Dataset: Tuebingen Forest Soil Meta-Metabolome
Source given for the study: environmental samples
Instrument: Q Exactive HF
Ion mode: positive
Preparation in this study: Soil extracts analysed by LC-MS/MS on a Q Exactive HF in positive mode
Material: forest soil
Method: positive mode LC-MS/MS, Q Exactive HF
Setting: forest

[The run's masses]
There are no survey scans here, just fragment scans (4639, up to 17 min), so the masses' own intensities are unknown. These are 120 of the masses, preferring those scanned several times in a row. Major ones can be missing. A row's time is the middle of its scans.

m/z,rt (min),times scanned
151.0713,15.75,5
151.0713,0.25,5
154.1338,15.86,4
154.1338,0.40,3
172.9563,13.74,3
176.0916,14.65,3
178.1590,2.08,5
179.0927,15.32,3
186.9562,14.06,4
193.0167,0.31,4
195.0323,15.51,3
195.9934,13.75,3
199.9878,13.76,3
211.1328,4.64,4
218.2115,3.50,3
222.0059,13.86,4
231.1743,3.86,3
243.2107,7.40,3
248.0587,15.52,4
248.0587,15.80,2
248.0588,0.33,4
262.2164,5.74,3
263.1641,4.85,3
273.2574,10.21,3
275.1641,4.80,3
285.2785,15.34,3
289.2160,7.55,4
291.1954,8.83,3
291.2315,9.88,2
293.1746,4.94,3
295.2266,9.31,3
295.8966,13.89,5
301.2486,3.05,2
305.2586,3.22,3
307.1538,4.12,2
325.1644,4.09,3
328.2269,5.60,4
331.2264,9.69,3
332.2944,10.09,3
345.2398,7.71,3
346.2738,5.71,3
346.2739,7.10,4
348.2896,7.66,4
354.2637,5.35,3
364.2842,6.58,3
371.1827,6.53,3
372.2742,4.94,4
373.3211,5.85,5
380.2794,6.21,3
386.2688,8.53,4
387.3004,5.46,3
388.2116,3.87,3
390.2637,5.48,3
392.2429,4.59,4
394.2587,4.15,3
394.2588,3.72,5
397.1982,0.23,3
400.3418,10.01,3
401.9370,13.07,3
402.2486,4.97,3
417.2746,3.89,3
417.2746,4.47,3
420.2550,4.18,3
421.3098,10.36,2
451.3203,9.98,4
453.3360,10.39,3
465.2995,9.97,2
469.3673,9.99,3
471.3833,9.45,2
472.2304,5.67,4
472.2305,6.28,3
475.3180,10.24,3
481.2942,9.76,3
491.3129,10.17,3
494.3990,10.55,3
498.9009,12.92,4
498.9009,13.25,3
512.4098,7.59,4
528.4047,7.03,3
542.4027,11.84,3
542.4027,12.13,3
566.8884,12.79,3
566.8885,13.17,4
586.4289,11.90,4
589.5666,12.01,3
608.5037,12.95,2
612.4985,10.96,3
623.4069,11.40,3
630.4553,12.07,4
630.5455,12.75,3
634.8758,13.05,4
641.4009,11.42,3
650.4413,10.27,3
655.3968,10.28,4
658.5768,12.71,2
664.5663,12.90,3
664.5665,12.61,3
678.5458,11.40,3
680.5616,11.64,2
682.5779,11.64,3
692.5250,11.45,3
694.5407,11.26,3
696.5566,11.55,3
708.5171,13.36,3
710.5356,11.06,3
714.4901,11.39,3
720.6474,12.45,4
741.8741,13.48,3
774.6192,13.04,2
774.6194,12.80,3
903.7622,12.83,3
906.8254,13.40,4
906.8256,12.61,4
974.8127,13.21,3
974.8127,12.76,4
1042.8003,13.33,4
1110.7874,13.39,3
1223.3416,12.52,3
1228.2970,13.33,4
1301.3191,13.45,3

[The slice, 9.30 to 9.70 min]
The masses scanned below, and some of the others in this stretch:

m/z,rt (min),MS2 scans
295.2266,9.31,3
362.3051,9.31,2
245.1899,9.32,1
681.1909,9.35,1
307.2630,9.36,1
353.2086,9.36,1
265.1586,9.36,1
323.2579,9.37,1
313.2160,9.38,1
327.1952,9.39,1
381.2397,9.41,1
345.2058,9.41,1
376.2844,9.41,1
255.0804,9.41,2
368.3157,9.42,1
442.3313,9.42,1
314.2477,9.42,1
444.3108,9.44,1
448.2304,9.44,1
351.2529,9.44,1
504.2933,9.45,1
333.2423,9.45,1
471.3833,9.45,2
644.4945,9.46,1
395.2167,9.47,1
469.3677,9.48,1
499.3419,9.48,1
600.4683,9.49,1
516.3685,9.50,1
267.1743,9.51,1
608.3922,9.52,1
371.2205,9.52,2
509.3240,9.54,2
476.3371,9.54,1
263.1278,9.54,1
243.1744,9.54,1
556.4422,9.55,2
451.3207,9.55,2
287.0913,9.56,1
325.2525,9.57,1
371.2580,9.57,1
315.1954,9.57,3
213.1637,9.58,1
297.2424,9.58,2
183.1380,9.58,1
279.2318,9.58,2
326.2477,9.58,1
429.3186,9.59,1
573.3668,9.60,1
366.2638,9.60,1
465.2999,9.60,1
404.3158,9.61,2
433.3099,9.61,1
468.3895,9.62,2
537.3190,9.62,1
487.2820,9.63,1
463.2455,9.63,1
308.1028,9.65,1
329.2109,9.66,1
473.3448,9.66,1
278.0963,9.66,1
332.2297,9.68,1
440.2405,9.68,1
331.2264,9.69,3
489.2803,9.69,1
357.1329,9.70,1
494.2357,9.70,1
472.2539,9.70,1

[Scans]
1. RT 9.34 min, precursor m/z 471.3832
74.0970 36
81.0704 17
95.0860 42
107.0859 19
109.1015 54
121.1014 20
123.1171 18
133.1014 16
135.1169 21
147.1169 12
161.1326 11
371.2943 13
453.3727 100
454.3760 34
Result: Mass differences fit H2O to 453.3727. C31H51O3+; most likely C31H50O3 as [M+H]+. No structure assigned.

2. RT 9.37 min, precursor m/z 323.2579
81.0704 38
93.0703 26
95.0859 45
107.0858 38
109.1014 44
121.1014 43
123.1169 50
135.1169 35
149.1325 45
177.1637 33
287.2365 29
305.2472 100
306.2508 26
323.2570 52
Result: The ion is C20H35O3+.

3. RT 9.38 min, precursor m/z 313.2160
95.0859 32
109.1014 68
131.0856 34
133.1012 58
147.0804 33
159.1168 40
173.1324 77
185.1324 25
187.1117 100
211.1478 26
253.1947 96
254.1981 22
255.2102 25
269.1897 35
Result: The ion is C21H29O2+.
Chance of each structure: COC(=O)C1(C)CCCC2(C)c3ccc(C(C)C)cc3C(O)CC12 as [M+H-H2O]+ 0.14; COC1CC2C(C)(C(=O)O)CCCC2(C)c2ccc(C(C)C)cc21 as [M+H-H2O]+ 0.04; COC(=O)C12CCCC(C)(C)C1C=Cc1cc(C(C)C)ccc12 as [M+H]+ 0.04; something else 0.78

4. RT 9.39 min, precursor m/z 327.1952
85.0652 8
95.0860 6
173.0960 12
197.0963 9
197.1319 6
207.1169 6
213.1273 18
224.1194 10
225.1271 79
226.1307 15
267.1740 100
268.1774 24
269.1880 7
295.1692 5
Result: The ion is C21H27O3+.
Chance of each structure: COC(=O)C1(C)CCCC2(C)C1=CC(=O)c1cc(C(C)C)ccc12 as [M+H]+ 0.44; COC(=O)C1(C)CCCC2(C)c3ccc(C(C)C)cc3C(=O)C(O)C12 as [M+H-H2O]+ 0.16; something else 0.40

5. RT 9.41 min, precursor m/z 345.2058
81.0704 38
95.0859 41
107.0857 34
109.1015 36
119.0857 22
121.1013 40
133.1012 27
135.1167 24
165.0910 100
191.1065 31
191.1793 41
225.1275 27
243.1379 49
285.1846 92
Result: C21H29O4+; most likely C21H28O4 as [M+H]+. No structure assigned.

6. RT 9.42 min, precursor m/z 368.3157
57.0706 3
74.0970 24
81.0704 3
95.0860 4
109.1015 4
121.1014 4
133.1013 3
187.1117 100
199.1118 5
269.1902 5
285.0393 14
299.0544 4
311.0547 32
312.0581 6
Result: Tentative composition C22H42NO3+.

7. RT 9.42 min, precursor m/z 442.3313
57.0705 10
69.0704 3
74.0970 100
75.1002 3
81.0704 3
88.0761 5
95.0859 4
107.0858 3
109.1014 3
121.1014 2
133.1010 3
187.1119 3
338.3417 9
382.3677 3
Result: The ion is C28H44NO3+.

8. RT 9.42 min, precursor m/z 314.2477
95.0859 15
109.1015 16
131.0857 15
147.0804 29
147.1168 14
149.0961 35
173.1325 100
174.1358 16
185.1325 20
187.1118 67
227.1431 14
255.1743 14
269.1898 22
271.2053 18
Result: The ion is C21H32NO+.

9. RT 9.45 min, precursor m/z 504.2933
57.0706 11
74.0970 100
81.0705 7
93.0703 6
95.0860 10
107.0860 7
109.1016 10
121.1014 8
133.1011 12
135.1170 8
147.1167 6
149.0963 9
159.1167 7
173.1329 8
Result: Fragments with one fitting formula: 149.0963 C10H13O+, 109.1016 C8H13+, 107.0860 C8H11+, 95.0860 C7H11+, 93.0703 C7H9+.

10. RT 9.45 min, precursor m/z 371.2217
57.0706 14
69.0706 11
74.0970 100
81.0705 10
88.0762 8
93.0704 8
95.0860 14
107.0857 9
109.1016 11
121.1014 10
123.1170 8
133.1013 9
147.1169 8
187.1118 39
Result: Tentative composition C23H31O4+. A better scan would help confirm this.

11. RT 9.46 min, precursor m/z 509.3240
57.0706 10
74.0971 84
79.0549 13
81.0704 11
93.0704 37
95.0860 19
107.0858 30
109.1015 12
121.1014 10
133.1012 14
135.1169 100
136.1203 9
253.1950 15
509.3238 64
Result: C30H46NaO5+; most likely C30H46O5 as [M+Na]+. No structure assigned. This ion alone may not settle the call.

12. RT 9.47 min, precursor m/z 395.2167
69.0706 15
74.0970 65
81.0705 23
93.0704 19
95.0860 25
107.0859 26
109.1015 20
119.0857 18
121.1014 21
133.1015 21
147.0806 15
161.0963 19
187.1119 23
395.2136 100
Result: Fragments with one fitting formula: 119.0857 C9H11+, 109.1015 C8H13+, 107.0859 C8H11+, 95.0860 C7H11+, 93.0704 C7H9+.

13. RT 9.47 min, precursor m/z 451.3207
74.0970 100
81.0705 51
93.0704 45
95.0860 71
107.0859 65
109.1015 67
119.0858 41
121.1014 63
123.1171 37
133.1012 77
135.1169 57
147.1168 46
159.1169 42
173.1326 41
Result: Elutes with scan 11, and the two masses fit one molecule, C30H46O5, as [M+Na]+ there and [M+H-2H2O]+ here. The ion is then C30H43O3+.

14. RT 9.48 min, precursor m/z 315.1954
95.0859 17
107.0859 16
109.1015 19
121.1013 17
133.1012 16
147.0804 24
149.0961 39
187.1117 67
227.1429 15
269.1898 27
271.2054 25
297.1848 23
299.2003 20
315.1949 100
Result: Mass differences fit H2O to 297.1848, CO2 to 271.2054, CH2O2 to 269.1898. Tentatively CC(C)c1ccc2c(c1)C(=O)CC1C(C)(C(=O)O)CCCC21C or a related isomer (C20H26O3, [M+H]+). Class: Prenol lipids.
Chance of each structure for C20H26O3 [M+H]+: CC(C)c1ccc2c(c1)C(=O)CC1C(C)(C(=O)O)CCCC21C 0.13; CC(C)c1ccc2c(c1)C(=O)CC1C(C)(OC=O)CCCC21C 0.05; C=C(CO)c1ccc2c(c1)CCC1C(C)(C(=O)O)CCCC21C 0.05; something else 0.77

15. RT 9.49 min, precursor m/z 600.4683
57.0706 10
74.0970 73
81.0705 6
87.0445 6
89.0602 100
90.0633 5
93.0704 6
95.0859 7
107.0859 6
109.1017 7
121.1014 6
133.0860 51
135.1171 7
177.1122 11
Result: The ion is C30H66NO10+.

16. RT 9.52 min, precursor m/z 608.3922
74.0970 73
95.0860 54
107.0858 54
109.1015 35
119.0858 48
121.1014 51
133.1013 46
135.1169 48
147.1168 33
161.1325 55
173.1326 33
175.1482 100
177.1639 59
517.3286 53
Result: Tentative composition C35H55NNaO6+. This ion alone may not settle the call.

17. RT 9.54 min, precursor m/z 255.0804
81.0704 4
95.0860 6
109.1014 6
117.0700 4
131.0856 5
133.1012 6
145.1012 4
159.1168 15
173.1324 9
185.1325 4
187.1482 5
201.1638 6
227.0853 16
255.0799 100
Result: Mass differences fit CO to 227.0853. Fragments with one fitting formula: 117.0700 C9H9+, 109.1014 C8H13+, 95.0860 C7H11+, 81.0704 C6H9+.

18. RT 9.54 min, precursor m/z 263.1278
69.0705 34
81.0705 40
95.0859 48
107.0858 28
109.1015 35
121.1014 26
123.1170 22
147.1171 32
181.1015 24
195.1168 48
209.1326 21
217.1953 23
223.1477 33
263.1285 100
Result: The ion is C15H19O4+.

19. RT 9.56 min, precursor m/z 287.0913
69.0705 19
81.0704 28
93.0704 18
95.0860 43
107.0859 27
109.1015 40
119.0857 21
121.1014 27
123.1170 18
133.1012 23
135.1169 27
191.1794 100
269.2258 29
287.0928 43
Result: Fragments with one fitting formula: 119.0857 C9H11+, 107.0859 C8H11+, 95.0860 C7H11+, 93.0704 C7H9+, 81.0704 C6H9+.

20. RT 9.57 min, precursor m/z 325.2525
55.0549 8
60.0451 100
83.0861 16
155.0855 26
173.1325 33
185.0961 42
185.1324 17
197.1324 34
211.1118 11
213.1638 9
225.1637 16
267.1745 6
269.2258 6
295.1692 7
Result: Tentative composition C23H33O+. A better scan would help confirm this.

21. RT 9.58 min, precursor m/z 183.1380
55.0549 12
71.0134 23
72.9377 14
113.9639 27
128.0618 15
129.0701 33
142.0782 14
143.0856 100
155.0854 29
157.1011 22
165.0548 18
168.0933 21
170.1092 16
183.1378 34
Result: C11H19O2+; most likely C11H18O2 as [M+H]+. No structure assigned. Some main peaks are unassigned, so the spectrum may be mixed.

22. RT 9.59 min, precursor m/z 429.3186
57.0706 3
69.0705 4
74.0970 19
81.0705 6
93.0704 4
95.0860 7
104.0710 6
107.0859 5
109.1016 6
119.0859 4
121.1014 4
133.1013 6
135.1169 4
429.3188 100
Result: Tentative composition C22H46NaO6+. This ion alone may not settle the call.

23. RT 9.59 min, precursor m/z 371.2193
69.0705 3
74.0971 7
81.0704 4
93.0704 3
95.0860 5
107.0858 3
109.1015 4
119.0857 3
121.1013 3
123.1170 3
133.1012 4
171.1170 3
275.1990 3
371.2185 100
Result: C21H32NaO4+; most likely C21H32O4 as [M+Na]+. No structure assigned. This ion alone may not settle the call.

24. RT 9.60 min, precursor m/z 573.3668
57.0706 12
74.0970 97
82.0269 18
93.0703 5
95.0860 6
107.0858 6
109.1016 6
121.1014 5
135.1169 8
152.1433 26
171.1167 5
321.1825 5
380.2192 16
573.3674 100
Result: Fragments with one fitting formula: 152.1433 C10H18N+, 109.1016 C8H13+, 107.0858 C8H11+, 95.0860 C7H11+, 74.0970 C4H12N+.

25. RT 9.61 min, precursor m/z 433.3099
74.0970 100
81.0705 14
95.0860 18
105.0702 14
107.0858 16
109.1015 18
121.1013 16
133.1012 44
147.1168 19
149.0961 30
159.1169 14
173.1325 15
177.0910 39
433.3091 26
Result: Tentative composition C30H41O2+.

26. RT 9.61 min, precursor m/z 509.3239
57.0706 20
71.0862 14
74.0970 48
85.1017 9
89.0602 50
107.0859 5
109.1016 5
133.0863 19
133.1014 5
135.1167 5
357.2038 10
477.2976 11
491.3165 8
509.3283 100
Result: Mass differences fit CH4O to 477.2976. Fragments with one fitting formula: 109.1016 C8H13+, 107.0859 C8H11+, 89.0602 C4H9O2+, 85.1017 C6H13+.

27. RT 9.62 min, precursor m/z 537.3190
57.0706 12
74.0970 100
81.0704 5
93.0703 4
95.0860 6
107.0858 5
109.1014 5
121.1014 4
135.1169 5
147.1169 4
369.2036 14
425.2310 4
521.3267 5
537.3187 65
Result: Tentative composition C31H46NaO6+. This ion alone may not settle the call. Some main peaks are unassigned, so the spectrum may be mixed.

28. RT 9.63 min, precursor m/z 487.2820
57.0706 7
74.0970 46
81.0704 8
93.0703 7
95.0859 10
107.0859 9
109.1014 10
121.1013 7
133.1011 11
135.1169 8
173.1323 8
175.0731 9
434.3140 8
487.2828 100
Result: C30H40NaO4+; most likely C30H40O4 as [M+Na]+. No structure assigned. This ion alone may not settle the call.

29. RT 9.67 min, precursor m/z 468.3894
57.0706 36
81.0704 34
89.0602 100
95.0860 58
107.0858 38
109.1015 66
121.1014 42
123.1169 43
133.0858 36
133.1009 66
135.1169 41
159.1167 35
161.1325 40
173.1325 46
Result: Tentative composition C24H54NO7+. A better scan would help confirm this.

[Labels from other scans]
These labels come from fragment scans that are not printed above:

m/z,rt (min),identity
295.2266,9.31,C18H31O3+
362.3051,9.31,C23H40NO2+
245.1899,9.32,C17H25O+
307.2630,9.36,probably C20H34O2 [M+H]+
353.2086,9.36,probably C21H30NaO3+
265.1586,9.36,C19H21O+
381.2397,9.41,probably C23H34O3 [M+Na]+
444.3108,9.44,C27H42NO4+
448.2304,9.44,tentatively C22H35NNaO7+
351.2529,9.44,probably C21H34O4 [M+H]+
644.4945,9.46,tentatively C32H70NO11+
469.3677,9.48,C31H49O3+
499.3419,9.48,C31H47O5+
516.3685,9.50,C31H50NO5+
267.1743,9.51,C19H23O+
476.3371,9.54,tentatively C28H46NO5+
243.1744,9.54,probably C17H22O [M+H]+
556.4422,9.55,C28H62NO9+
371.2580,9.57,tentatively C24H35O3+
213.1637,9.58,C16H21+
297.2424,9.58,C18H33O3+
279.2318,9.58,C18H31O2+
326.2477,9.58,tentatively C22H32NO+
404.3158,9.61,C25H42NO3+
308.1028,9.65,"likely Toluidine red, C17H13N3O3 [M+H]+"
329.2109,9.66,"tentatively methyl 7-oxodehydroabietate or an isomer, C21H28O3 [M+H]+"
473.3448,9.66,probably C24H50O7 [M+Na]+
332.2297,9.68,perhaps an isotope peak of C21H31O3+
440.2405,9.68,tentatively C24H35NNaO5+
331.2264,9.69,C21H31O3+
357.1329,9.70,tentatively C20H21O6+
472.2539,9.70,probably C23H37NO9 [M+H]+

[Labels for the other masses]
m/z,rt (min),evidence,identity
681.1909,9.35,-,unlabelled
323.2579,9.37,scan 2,C20H35O3+
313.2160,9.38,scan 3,C21H29O2+
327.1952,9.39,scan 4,C21H27O3+
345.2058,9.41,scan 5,probably C21H28O4 [M+H]+
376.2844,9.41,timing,probably [M+NH4]+ of the molecule that gives 381.2397 (C23H34O3)
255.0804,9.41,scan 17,unlabelled
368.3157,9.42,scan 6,tentatively C22H42NO3+
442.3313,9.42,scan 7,C28H44NO3+
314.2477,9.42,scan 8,C21H32NO+
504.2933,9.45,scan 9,unlabelled
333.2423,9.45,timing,probably [M+H-H2O]+ of the molecule that gives 351.2529 (C21H34O4)
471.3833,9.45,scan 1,probably C31H50O3 [M+H]+
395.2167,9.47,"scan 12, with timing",probably [M+2Na-H]+ of the molecule that gives 351.2529 (C21H34O4)
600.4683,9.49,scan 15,C30H66NO10+
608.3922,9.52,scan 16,tentatively C35H55NNaO6+
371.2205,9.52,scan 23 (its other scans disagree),probably C21H32O4 [M+Na]+
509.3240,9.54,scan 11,probably C30H46O5 [M+Na]+
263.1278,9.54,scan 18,C15H19O4+
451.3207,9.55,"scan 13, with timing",probably [M+H-2H2O]+ of the molecule that gives 509.3240 (C30H46O5)
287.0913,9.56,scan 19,unlabelled
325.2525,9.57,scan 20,tentatively C23H33O+
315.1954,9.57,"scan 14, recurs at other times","tentatively CC(C)c1ccc2c(c1)C(=O)CC1C(C)(C(=O)O)CCCC21C or an isomer, C20H26O3 [M+H]+ (perhaps background, or a peak's tail)"
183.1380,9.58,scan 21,probably C11H18O2 [M+H]+ (the spectrum may be mixed)
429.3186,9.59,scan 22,tentatively C22H46NaO6+
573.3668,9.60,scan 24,unlabelled
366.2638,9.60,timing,probably [M+NH4]+ of the molecule that gives 371.2205 (C21H32O4)
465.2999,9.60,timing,probably [M+H]+ of the molecule that gives 487.2820 (C30H40O4)
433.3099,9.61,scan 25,tentatively C30H41O2+
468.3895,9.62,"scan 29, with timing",probably [M+NH4]+ of the molecule that gives 473.3448 (C24H50O7)
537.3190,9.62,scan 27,tentatively C31H46NaO6+ (the spectrum may be mixed)
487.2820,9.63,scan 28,probably C30H40O4 [M+Na]+
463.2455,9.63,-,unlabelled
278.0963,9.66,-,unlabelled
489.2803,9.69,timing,probably [M+NH4]+ of the molecule that gives 472.2539 (C23H37NO9)
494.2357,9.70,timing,probably [M+Na]+ of the molecule that gives 472.2539 (C23H37NO9)

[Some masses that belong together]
- At 9.41 min, 2 masses probably come from one molecule, C23H34O3: 381.2397 [M+Na]+ and 376.2844 [M+NH4]+.
- At 9.44 min, 3 masses probably come from one molecule, C21H34O4: 351.2529 [M+H]+, 333.2423 [M+H-H2O]+ and 395.2167 [M+2Na-H]+.
- At 9.52 min, 2 masses probably come from one molecule, C21H32O4: 371.2205 [M+Na]+ and 366.2638 [M+NH4]+.
- At 9.54 min, 2 masses probably come from one molecule, C30H46O5: 509.3240 [M+Na]+ and 451.3207 [M+H-2H2O]+.
- At 9.63 min, 2 masses probably come from one molecule, C30H40O4: 487.2820 [M+Na]+ and 465.2999 [M+H]+.
- At 9.66 min, 2 masses probably come from one molecule, C24H50O7: 473.3448 [M+Na]+ and 468.3895 [M+NH4]+.
- At 9.70 min, 3 masses probably come from one molecule, C23H37NO9: 472.2539 [M+H]+, 494.2357 [M+Na]+ and 489.2803 [M+NH4]+.